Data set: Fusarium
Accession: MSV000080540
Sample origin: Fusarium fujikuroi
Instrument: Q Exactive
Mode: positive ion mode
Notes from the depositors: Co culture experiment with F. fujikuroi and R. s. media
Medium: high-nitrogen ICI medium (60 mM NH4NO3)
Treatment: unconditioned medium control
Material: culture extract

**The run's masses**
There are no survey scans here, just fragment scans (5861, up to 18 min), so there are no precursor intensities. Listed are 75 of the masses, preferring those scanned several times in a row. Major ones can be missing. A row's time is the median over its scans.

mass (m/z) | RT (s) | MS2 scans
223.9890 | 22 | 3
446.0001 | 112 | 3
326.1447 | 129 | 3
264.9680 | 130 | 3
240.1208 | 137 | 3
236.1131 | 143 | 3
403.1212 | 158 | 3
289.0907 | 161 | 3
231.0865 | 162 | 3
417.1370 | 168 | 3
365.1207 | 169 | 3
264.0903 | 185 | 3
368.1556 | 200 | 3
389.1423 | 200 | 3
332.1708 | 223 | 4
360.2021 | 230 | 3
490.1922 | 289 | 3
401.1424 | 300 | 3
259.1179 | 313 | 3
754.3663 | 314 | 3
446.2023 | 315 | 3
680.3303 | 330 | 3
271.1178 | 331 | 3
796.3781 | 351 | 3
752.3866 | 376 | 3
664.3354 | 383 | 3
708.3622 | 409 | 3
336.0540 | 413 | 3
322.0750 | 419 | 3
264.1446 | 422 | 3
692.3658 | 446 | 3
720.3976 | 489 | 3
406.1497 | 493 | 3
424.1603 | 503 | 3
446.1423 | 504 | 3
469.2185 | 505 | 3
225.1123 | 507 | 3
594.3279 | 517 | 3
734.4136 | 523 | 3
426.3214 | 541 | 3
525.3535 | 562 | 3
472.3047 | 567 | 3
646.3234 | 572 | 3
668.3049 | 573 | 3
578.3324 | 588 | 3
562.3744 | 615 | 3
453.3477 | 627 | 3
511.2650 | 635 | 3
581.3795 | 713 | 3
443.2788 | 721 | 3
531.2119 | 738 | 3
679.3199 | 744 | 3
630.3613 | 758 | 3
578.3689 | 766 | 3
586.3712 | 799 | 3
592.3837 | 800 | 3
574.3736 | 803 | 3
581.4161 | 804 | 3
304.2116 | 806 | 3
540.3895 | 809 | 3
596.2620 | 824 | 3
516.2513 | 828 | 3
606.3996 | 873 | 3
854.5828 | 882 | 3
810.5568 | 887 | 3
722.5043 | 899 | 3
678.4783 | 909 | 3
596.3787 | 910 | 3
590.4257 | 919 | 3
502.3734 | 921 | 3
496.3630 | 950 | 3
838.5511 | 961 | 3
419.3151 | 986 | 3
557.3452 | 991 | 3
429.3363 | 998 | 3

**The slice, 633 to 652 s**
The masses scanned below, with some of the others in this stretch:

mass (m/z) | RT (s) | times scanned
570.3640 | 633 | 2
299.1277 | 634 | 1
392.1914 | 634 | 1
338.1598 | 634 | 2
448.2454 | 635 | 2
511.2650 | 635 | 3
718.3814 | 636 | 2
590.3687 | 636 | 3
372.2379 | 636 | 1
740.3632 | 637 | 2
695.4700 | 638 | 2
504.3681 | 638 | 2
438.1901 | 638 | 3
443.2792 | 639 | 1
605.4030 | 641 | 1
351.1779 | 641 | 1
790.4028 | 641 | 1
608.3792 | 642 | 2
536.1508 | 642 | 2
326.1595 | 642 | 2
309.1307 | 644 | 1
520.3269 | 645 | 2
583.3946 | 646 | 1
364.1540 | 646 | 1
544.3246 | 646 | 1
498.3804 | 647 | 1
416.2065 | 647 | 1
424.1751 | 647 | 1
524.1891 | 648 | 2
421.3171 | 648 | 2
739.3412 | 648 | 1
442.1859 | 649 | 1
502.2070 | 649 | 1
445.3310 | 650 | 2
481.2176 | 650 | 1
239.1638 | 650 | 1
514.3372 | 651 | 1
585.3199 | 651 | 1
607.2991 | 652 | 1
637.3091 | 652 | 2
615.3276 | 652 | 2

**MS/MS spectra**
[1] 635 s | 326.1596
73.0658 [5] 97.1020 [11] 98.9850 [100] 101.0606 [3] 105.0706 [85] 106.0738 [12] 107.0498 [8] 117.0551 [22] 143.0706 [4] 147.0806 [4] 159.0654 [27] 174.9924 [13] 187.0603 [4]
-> Ion C16H24NO6+, likely [M+NH4]+ of C16H20O6; structure open. Estimated probability 0.95.
Fragment ions: m/z 187.0603 C8H11O5+; m/z 159.0654 C7H11O4+; m/z 117.0551 C5H9O3+; m/z 107.0498 C7H7O+; m/z 105.0706 C8H9+; m/z 97.1020 C7H13+; m/z 73.0658 C4H9O+

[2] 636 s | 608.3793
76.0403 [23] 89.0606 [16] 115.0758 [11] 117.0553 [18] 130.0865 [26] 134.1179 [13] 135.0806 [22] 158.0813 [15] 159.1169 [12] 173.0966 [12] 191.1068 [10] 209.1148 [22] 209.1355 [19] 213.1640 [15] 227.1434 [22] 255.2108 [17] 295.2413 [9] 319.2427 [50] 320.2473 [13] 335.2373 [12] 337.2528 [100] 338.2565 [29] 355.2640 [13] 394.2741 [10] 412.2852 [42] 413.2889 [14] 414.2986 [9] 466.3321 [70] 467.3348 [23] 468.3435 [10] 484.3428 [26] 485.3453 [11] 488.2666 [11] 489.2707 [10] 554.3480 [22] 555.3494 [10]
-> Ion C33H54NO9+, likely [M+H]+ of C33H53NO9; structure open. Estimated probability 0.80.
Fragment ions: m/z 554.3480 C33H48NO6+; m/z 484.3428 C30H46NO4+; m/z 466.3321 C30H44NO3+; m/z 412.2852 C26H38NO3+; m/z 394.2741 C23H38O5+•; m/z 355.2640 C24H35O2+; m/z 337.2528 C24H33O+; m/z 319.2427 C24H31+; m/z 255.2108 C19H27+; m/z 227.1434 C16H19O+; m/z 213.1640 C16H21+; m/z 191.1068 C12H15O2+; m/z 173.0966 C12H13O+; m/z 159.1169 C12H15+; m/z 158.0813 C7H12NO3+; m/z 135.0806 C9H11O+; m/z 134.1179 C6H16NO2+; m/z 130.0865 C6H12NO2+; m/z 117.0553 C5H9O3+; m/z 115.0758 C6H11O2+; m/z 76.0403 C2H6NO2+

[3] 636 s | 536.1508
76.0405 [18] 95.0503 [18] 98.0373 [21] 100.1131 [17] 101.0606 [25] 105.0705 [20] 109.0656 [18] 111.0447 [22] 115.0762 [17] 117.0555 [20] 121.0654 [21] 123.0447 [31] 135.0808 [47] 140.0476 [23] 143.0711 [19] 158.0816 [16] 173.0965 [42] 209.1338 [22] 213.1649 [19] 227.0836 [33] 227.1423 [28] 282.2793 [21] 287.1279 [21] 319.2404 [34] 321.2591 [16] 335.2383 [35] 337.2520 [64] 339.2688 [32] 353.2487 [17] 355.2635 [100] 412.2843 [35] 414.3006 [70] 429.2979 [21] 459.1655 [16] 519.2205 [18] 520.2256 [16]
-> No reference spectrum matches. No formula scored well. Fragments with one fitting formula: 158.0816 C7H12NO3+, 135.0808 C9H11O+, 123.0447 C7H7O2+, 121.0654 C8H9O+, 117.0555 C5H9O3+, 115.0762 C6H11O2+, 111.0447 C6H7O2+, 109.0656 C7H9O+, 105.0705 C8H9+, 101.0606 C5H9O2+, 100.1131 C6H14N+.

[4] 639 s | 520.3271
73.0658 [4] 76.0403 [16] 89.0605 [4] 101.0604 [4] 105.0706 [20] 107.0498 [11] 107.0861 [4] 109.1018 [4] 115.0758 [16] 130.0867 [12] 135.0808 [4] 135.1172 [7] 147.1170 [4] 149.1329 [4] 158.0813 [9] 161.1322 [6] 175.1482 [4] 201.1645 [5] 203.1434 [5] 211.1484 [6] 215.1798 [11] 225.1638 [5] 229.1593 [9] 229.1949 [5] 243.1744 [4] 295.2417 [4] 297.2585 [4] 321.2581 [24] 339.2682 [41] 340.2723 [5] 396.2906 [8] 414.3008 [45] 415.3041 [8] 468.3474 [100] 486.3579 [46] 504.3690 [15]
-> Ion C29H46NO7+, likely [M+H]+ of C29H45NO7; structure open. This scan alone may not settle the call. Estimated probability 0.72.
Fragment ions: m/z 414.3008 C26H40NO3+; m/z 396.2906 C26H38NO2+; m/z 339.2682 C24H35O+; m/z 321.2581 C24H33+; m/z 295.2417 C22H31+; m/z 229.1949 C17H25+; m/z 229.1593 C16H21O+; m/z 225.1638 C17H21+; m/z 215.1798 C16H23+; m/z 211.1484 C16H19+; m/z 203.1434 C14H19O+; m/z 201.1645 C15H21+; m/z 161.1322 C12H17+; m/z 158.0813 C7H12NO3+; m/z 149.1329 C11H17+; m/z 147.1170 C11H15+; m/z 135.1172 C10H15+; m/z 130.0867 C6H12NO2+; m/z 115.0758 C6H11O2+; m/z 107.0498 C7H7O+; m/z 105.0706 C8H9+; m/z 101.0604 C5H9O2+; m/z 76.0403 C2H6NO2+

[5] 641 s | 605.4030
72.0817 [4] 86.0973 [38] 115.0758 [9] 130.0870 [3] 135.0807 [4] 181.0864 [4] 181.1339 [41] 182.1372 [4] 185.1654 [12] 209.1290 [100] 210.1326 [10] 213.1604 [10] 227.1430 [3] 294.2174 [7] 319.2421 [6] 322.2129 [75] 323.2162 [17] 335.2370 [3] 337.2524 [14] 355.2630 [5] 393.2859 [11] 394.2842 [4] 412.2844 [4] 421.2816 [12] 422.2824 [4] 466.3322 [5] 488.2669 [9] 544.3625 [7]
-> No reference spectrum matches. No formula scored well. Fragments with one fitting formula: 115.0758 C6H11O2+, 86.0973 C5H12N+. Often a marker: 86.0973 (leucine or isoleucine immonium); isomers are possible.

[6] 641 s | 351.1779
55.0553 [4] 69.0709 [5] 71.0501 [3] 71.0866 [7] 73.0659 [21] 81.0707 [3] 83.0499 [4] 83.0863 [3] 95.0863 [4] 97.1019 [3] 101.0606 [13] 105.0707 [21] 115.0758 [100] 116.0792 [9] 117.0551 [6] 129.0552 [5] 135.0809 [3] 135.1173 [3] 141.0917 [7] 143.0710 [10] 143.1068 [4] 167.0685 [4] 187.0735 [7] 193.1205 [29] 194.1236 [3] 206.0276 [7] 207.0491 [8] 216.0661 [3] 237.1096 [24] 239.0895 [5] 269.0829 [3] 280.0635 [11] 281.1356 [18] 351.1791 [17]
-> Ion C17H28NaO6+, likely [M+Na]+ of C17H28O6; structure open. Another ion of the same compound would help confirm this. Estimated probability 0.73.
Fragment ions: m/z 351.1791 C17H28NaO6+ precursor; m/z 281.1356 C13H22NaO5+; m/z 239.0895 C10H16NaO5+; m/z 237.1096 C11H18NaO4+; m/z 193.1205 C10H18NaO2+; m/z 187.0735 C10H12NaO2+; m/z 141.0917 C8H13O2+; m/z 129.0552 C6H9O3+; m/z 117.0551 C5H9O3+; m/z 115.0758 C6H11O2+; m/z 105.0707 C8H9+; m/z 101.0606 C5H9O2+; m/z 95.0863 C7H11+; m/z 73.0659 C4H9O+; m/z 71.0866 C5H11+; m/z 69.0709 C5H9+; m/z 55.0553 C4H7+

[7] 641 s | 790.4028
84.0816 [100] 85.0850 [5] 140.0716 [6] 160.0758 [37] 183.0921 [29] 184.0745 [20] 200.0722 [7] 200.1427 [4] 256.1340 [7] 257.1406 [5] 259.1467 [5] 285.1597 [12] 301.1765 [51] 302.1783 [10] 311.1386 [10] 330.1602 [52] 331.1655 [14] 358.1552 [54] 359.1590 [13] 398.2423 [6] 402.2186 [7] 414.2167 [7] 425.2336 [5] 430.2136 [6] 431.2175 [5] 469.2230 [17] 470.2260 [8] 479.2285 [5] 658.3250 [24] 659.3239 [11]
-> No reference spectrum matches. No formula scored well. Fragments with one fitting formula: 140.0716 C7H10NO2+, 84.0816 C5H10N+. Often a marker: 84.0816 (lysine or pipecolate immonium); isomers are possible.

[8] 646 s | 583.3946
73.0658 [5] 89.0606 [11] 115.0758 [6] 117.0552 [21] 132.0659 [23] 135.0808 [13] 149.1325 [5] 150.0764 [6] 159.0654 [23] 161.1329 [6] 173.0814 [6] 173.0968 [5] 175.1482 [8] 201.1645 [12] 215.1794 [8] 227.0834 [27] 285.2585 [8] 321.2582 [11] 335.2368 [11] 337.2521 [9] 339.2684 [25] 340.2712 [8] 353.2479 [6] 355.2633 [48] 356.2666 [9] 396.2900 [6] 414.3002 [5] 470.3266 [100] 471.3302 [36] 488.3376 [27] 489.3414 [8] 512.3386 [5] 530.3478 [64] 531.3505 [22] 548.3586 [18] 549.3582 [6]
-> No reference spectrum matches. No formula scored well. Neutral losses: H2O + NH3 to 548.3586. Fragments with one fitting formula: 161.1329 C12H17+, 149.1325 C11H17+, 135.0808 C9H11O+, 132.0659 C5H10NO3+, 117.0552 C5H9O3+, 115.0758 C6H11O2+, 89.0606 C4H9O2+.

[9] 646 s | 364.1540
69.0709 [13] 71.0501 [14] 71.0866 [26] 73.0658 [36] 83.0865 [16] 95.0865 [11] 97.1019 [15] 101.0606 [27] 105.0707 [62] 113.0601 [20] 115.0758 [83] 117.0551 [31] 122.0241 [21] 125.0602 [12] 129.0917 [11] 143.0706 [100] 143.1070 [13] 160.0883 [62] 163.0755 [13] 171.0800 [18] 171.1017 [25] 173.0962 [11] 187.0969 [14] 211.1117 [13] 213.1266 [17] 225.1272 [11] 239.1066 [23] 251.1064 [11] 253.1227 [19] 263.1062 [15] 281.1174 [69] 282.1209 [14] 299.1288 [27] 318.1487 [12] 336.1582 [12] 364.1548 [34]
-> The ion is C22H22NO4+. This scan alone may not settle the call. Estimated probability 0.96.
Fragment ions: m/z 364.1548 C22H22NO4+ precursor; m/z 318.1487 C21H20NO2+; m/z 299.1288 C18H19O4+; m/z 281.1174 C18H17O3+; m/z 263.1062 C18H15O2+; m/z 253.1227 C17H17O2+; m/z 251.1064 C17H15O2+; m/z 239.1066 C16H15O2+; m/z 225.1272 C16H17O+; m/z 211.1117 C15H15O+; m/z 187.0969 C9H15O4+; m/z 173.0962 C12H13O+; m/z 171.1017 C9H15O3+; m/z 171.0800 C12H11O+; m/z 163.0755 C10H11O2+; m/z 160.0883 C11H12O+•; m/z 143.1070 C8H15O2+; m/z 129.0917 C7H13O2+; m/z 125.0602 C7H9O2+; m/z 122.0241 C6H4NO2+; m/z 117.0551 C5H9O3+; m/z 115.0758 C6H11O2+; m/z 113.0601 C6H9O2+; m/z 105.0707 C8H9+; m/z 101.0606 C5H9O2+; m/z 97.1019 C7H13+; m/z 95.0865 C7H11+; m/z 83.0865 C6H11+; m/z 73.0658 C4H9O+; m/z 71.0866 C5H11+; m/z 71.0501 C4H7O+; m/z 69.0709 C5H9+

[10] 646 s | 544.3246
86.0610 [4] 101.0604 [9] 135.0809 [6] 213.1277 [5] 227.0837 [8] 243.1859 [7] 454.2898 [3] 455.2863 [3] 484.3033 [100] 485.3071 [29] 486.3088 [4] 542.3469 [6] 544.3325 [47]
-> Ion C29H47NNaO7+, likely [M+Na]+ of C29H47NO7; structure open. Estimated probability 0.95.
Fragment ions: m/z 484.3033 C27H43NNaO5+; m/z 213.1277 C15H17O+; m/z 135.0809 C9H11O+; m/z 101.0604 C5H9O2+

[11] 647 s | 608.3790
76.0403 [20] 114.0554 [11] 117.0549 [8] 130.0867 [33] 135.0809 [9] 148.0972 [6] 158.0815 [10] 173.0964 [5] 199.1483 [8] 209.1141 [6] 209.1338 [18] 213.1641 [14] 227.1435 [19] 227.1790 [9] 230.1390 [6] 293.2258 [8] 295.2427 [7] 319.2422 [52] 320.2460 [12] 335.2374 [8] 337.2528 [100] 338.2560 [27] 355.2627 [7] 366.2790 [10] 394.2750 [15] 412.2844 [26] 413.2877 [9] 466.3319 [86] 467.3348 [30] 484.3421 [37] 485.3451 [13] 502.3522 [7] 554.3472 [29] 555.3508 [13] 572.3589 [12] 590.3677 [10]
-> Ion C33H54NO9+, likely [M+H]+ of C33H53NO9; structure open. Estimated probability 0.81.
Fragment ions: m/z 590.3677 C33H52NO8+; m/z 572.3589 C33H50NO7+; m/z 554.3472 C33H48NO6+; m/z 502.3522 C30H48NO5+; m/z 484.3421 C30H46NO4+; m/z 466.3319 C30H44NO3+; m/z 412.2844 C26H38NO3+; m/z 366.2790 C25H36NO+; m/z 355.2627 C24H35O2+; m/z 337.2528 C24H33O+; m/z 319.2422 C24H31+; m/z 295.2427 C22H31+; m/z 293.2258 C22H29+; m/z 230.1390 C11H20NO4+; m/z 227.1790 C17H23+; m/z 227.1435 C16H19O+; m/z 213.1641 C16H21+; m/z 209.1338 C16H17+; m/z 199.1483 C15H19+; m/z 173.0964 C12H13O+; m/z 158.0815 C7H12NO3+; m/z 148.0972 C6H14NO3+; m/z 135.0809 C9H11O+; m/z 130.0867 C6H12NO2+; m/z 117.0549 C5H9O3+; m/z 114.0554 C5H8NO2+; m/z 76.0403 C2H6NO2+

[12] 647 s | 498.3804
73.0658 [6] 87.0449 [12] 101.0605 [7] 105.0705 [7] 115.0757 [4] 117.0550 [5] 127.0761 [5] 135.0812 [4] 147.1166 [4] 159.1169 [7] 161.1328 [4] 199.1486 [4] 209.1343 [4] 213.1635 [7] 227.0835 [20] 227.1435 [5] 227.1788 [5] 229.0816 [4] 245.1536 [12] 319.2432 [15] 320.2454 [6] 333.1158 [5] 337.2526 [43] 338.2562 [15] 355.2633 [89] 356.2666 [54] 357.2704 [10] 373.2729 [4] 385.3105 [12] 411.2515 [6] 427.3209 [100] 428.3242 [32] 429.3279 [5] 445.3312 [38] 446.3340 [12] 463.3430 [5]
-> [M+NH4]+ of C28H48O6; probably CCC(O)COC(=O)CCC(C)C1CCC2C3C(O)CC4CC(O)CCC4(C)C3CC(O)C12C or a near isomer.

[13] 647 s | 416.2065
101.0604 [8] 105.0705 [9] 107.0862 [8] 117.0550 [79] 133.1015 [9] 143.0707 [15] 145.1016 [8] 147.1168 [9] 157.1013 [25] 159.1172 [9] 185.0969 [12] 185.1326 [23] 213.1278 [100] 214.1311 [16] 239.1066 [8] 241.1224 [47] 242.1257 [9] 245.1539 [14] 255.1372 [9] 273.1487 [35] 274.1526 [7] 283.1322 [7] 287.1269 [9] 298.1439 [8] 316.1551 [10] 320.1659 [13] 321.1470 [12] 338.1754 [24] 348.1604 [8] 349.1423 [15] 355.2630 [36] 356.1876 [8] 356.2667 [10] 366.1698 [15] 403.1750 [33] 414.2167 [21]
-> [M+H]+ of C23H29NO6; a weak lead is CC=C(C=C(C)C=C(C)C=CC=C(C)C(=O)C1C(=O)NC2(O)CCOC12)C(=O)OC or something close to it. Estimated probability 0.50.
Structure candidates for C23H29NO6 [M+H]+, most likely first: CC=C(C=C(C)C=C(C)C=CC=C(C)C(=O)C1C(=O)NC2(O)CCOC12)C(=O)OC (26%); none of these (74%)
Fragment ions: m/z 366.1698 C22H24NO4+; m/z 356.1876 C21H26NO4+; m/z 348.1604 C22H22NO3+; m/z 338.1754 C21H24NO3+; m/z 320.1659 C21H22NO2+; m/z 316.1551 C18H22NO4+; m/z 298.1439 C18H20NO3+; m/z 283.1322 C18H19O3+; m/z 273.1487 C17H21O3+; m/z 245.1539 C16H21O2+; m/z 241.1224 C16H17O2+; m/z 239.1066 C16H15O2+; m/z 213.1278 C15H17O+; m/z 185.1326 C14H17+; m/z 185.0969 C13H13O+; m/z 159.1172 C12H15+; m/z 157.1013 C12H13+; m/z 147.1168 C11H15+; m/z 145.1016 C11H13+; m/z 133.1015 C10H13+; m/z 117.0550 C5H9O3+; m/z 107.0862 C8H11+; m/z 105.0705 C8H9+; m/z 101.0604 C5H9O2+

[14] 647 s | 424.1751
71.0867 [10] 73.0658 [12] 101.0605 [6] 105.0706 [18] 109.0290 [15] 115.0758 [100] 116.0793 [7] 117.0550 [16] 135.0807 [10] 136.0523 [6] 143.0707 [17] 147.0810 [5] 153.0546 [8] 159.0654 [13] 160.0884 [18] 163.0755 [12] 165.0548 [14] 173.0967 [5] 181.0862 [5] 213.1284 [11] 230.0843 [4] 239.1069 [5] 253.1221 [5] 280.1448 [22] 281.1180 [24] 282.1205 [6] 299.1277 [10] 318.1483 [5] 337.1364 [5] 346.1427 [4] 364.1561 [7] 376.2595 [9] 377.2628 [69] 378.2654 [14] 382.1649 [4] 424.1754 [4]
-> Ion formula probably C24H26NO6+. Another ion of the same compound would help confirm this. Estimated probability 0.62.
Fragment ions: m/z 424.1754 C24H26NO6+ precursor; m/z 382.1649 C22H24NO5+; m/z 364.1561 C22H22NO4+; m/z 318.1483 C21H20NO2+; m/z 299.1277 C18H19O4+; m/z 281.1180 C18H17O3+; m/z 253.1221 C17H17O2+; m/z 239.1069 C16H15O2+; m/z 213.1284 C15H17O+; m/z 181.0862 C10H13O3+; m/z 173.0967 C12H13O+; m/z 165.0548 C9H9O3+; m/z 163.0755 C10H11O2+; m/z 160.0884 C11H12O+•; m/z 159.0654 C7H11O4+; m/z 153.0546 C8H9O3+; m/z 147.0810 C10H11O+; m/z 135.0807 C9H11O+; m/z 117.0550 C5H9O3+; m/z 115.0758 C6H11O2+; m/z 109.0290 C6H5O2+; m/z 105.0706 C8H9+; m/z 101.0605 C5H9O2+; m/z 73.0658 C4H9O+; m/z 71.0867 C5H11+

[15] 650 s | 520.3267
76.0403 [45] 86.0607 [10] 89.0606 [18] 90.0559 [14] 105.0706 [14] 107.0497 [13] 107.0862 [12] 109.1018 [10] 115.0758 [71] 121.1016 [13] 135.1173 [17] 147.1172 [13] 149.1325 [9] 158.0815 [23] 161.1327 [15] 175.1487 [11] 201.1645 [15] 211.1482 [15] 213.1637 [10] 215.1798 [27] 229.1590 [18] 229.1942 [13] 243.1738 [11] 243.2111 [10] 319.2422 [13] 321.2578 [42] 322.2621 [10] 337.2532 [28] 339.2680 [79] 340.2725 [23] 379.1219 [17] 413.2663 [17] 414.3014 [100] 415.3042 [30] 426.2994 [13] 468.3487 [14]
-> Ion C29H46NO7+, likely [M+H]+ of C29H45NO7; structure open. Estimated probability 0.78.
Structure candidates for C29H45NO7 [M+H]+, most likely first: CC(=O)C(=O)OC1CCC2(C)C(CCC3C2CC(O)C2(C)C(C(C)CCC(=O)NCC(=O)O)CCC32)C1 (in silico) (10%); none of these (90%)
Fragment ions: m/z 414.3014 C26H40NO3+; m/z 339.2680 C24H35O+; m/z 337.2532 C24H33O+; m/z 321.2578 C24H33+; m/z 243.2111 C18H27+; m/z 243.1738 C17H23O+; m/z 229.1590 C16H21O+; m/z 215.1798 C16H23+; m/z 213.1637 C16H21+; m/z 211.1482 C16H19+; m/z 201.1645 C15H21+; m/z 175.1487 C13H19+; m/z 161.1327 C12H17+; m/z 158.0815 C7H12NO3+; m/z 149.1325 C11H17+; m/z 147.1172 C11H15+; m/z 135.1173 C10H15+; m/z 121.1016 C9H13+; m/z 115.0758 C6H11O2+; m/z 109.1018 C8H13+; m/z 107.0862 C8H11+; m/z 107.0497 C7H7O+; m/z 105.0706 C8H9+; m/z 90.0559 C3H8NO2+; m/z 86.0607 C4H8NO+; m/z 76.0403 C2H6NO2+

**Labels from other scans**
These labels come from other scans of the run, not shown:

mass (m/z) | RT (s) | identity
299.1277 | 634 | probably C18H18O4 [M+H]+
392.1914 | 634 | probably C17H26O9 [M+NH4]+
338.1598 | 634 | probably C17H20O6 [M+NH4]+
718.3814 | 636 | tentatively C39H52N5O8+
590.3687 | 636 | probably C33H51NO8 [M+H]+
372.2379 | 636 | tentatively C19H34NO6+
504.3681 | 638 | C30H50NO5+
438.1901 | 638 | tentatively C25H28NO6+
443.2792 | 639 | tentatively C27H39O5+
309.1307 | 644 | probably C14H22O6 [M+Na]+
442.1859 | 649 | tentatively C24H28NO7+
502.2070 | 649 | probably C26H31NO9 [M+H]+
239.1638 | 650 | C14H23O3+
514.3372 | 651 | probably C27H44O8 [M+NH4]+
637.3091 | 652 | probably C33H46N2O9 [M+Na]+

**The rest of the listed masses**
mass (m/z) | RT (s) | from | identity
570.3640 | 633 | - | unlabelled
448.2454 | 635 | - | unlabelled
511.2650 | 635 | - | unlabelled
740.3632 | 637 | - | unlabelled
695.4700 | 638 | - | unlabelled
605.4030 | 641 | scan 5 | unlabelled
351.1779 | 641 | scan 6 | probably C17H28O6 [M+Na]+
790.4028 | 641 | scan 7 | unlabelled
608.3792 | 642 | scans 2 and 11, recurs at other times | probably C33H53NO9 [M+H]+ (perhaps background, or a peak's tail)
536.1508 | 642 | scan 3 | unlabelled
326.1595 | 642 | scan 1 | probably C16H20O6 [M+NH4]+
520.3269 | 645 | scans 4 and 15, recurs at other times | probably C29H45NO7 [M+H]+ (perhaps background, or a peak's tail)
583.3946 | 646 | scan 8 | unlabelled
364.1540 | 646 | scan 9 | probably C22H22NO4+
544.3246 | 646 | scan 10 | probably C29H47NO7 [M+Na]+
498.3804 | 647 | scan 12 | likely CCC(O)COC(=O)CCC(C)C1CCC2C3C(O)CC4CC(O)CCC4(C)C3CC(O)C12C or an isomer, C28H48O6 [M+NH4]+
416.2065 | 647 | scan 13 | tentatively CC=C(C=C(C)C=C(C)C=CC=C(C)C(=O)C1C(=O)NC2(O)CCOC12)C(=O)OC or an isomer, C23H29NO6 [M+H]+
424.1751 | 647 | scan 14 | tentatively C24H26NO6+
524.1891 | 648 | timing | probably [M+Na]+ of the molecule that gives 502.2070 (C26H31NO9)
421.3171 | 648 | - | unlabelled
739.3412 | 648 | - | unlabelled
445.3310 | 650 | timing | probably [M+H-2H2O]+ of the molecule that gives 498.3804 (C28H48O6)
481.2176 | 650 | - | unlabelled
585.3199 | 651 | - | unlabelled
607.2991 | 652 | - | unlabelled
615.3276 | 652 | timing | probably [M+H]+ of the molecule that gives 637.3091 (C33H46N2O9)

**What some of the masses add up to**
- At 647 s, 2 masses probably come from one molecule, likely CCC(O)COC(=O)CCC(C)C1CCC2C3C(O)CC4CC(O)CCC4(C)C3CC(O)C12C or an isomer (C28H48O6): 498.3804 [M+NH4]+ and 445.3310 [M+H-2H2O]+.
- At 649 s, 2 masses probably come from one molecule, C26H31NO9: 502.2070 [M+H]+ and 524.1891 [M+Na]+.
- At 652 s, 2 masses probably come from one molecule, C33H46N2O9: 637.3091 [M+Na]+ and 615.3276 [M+H]+.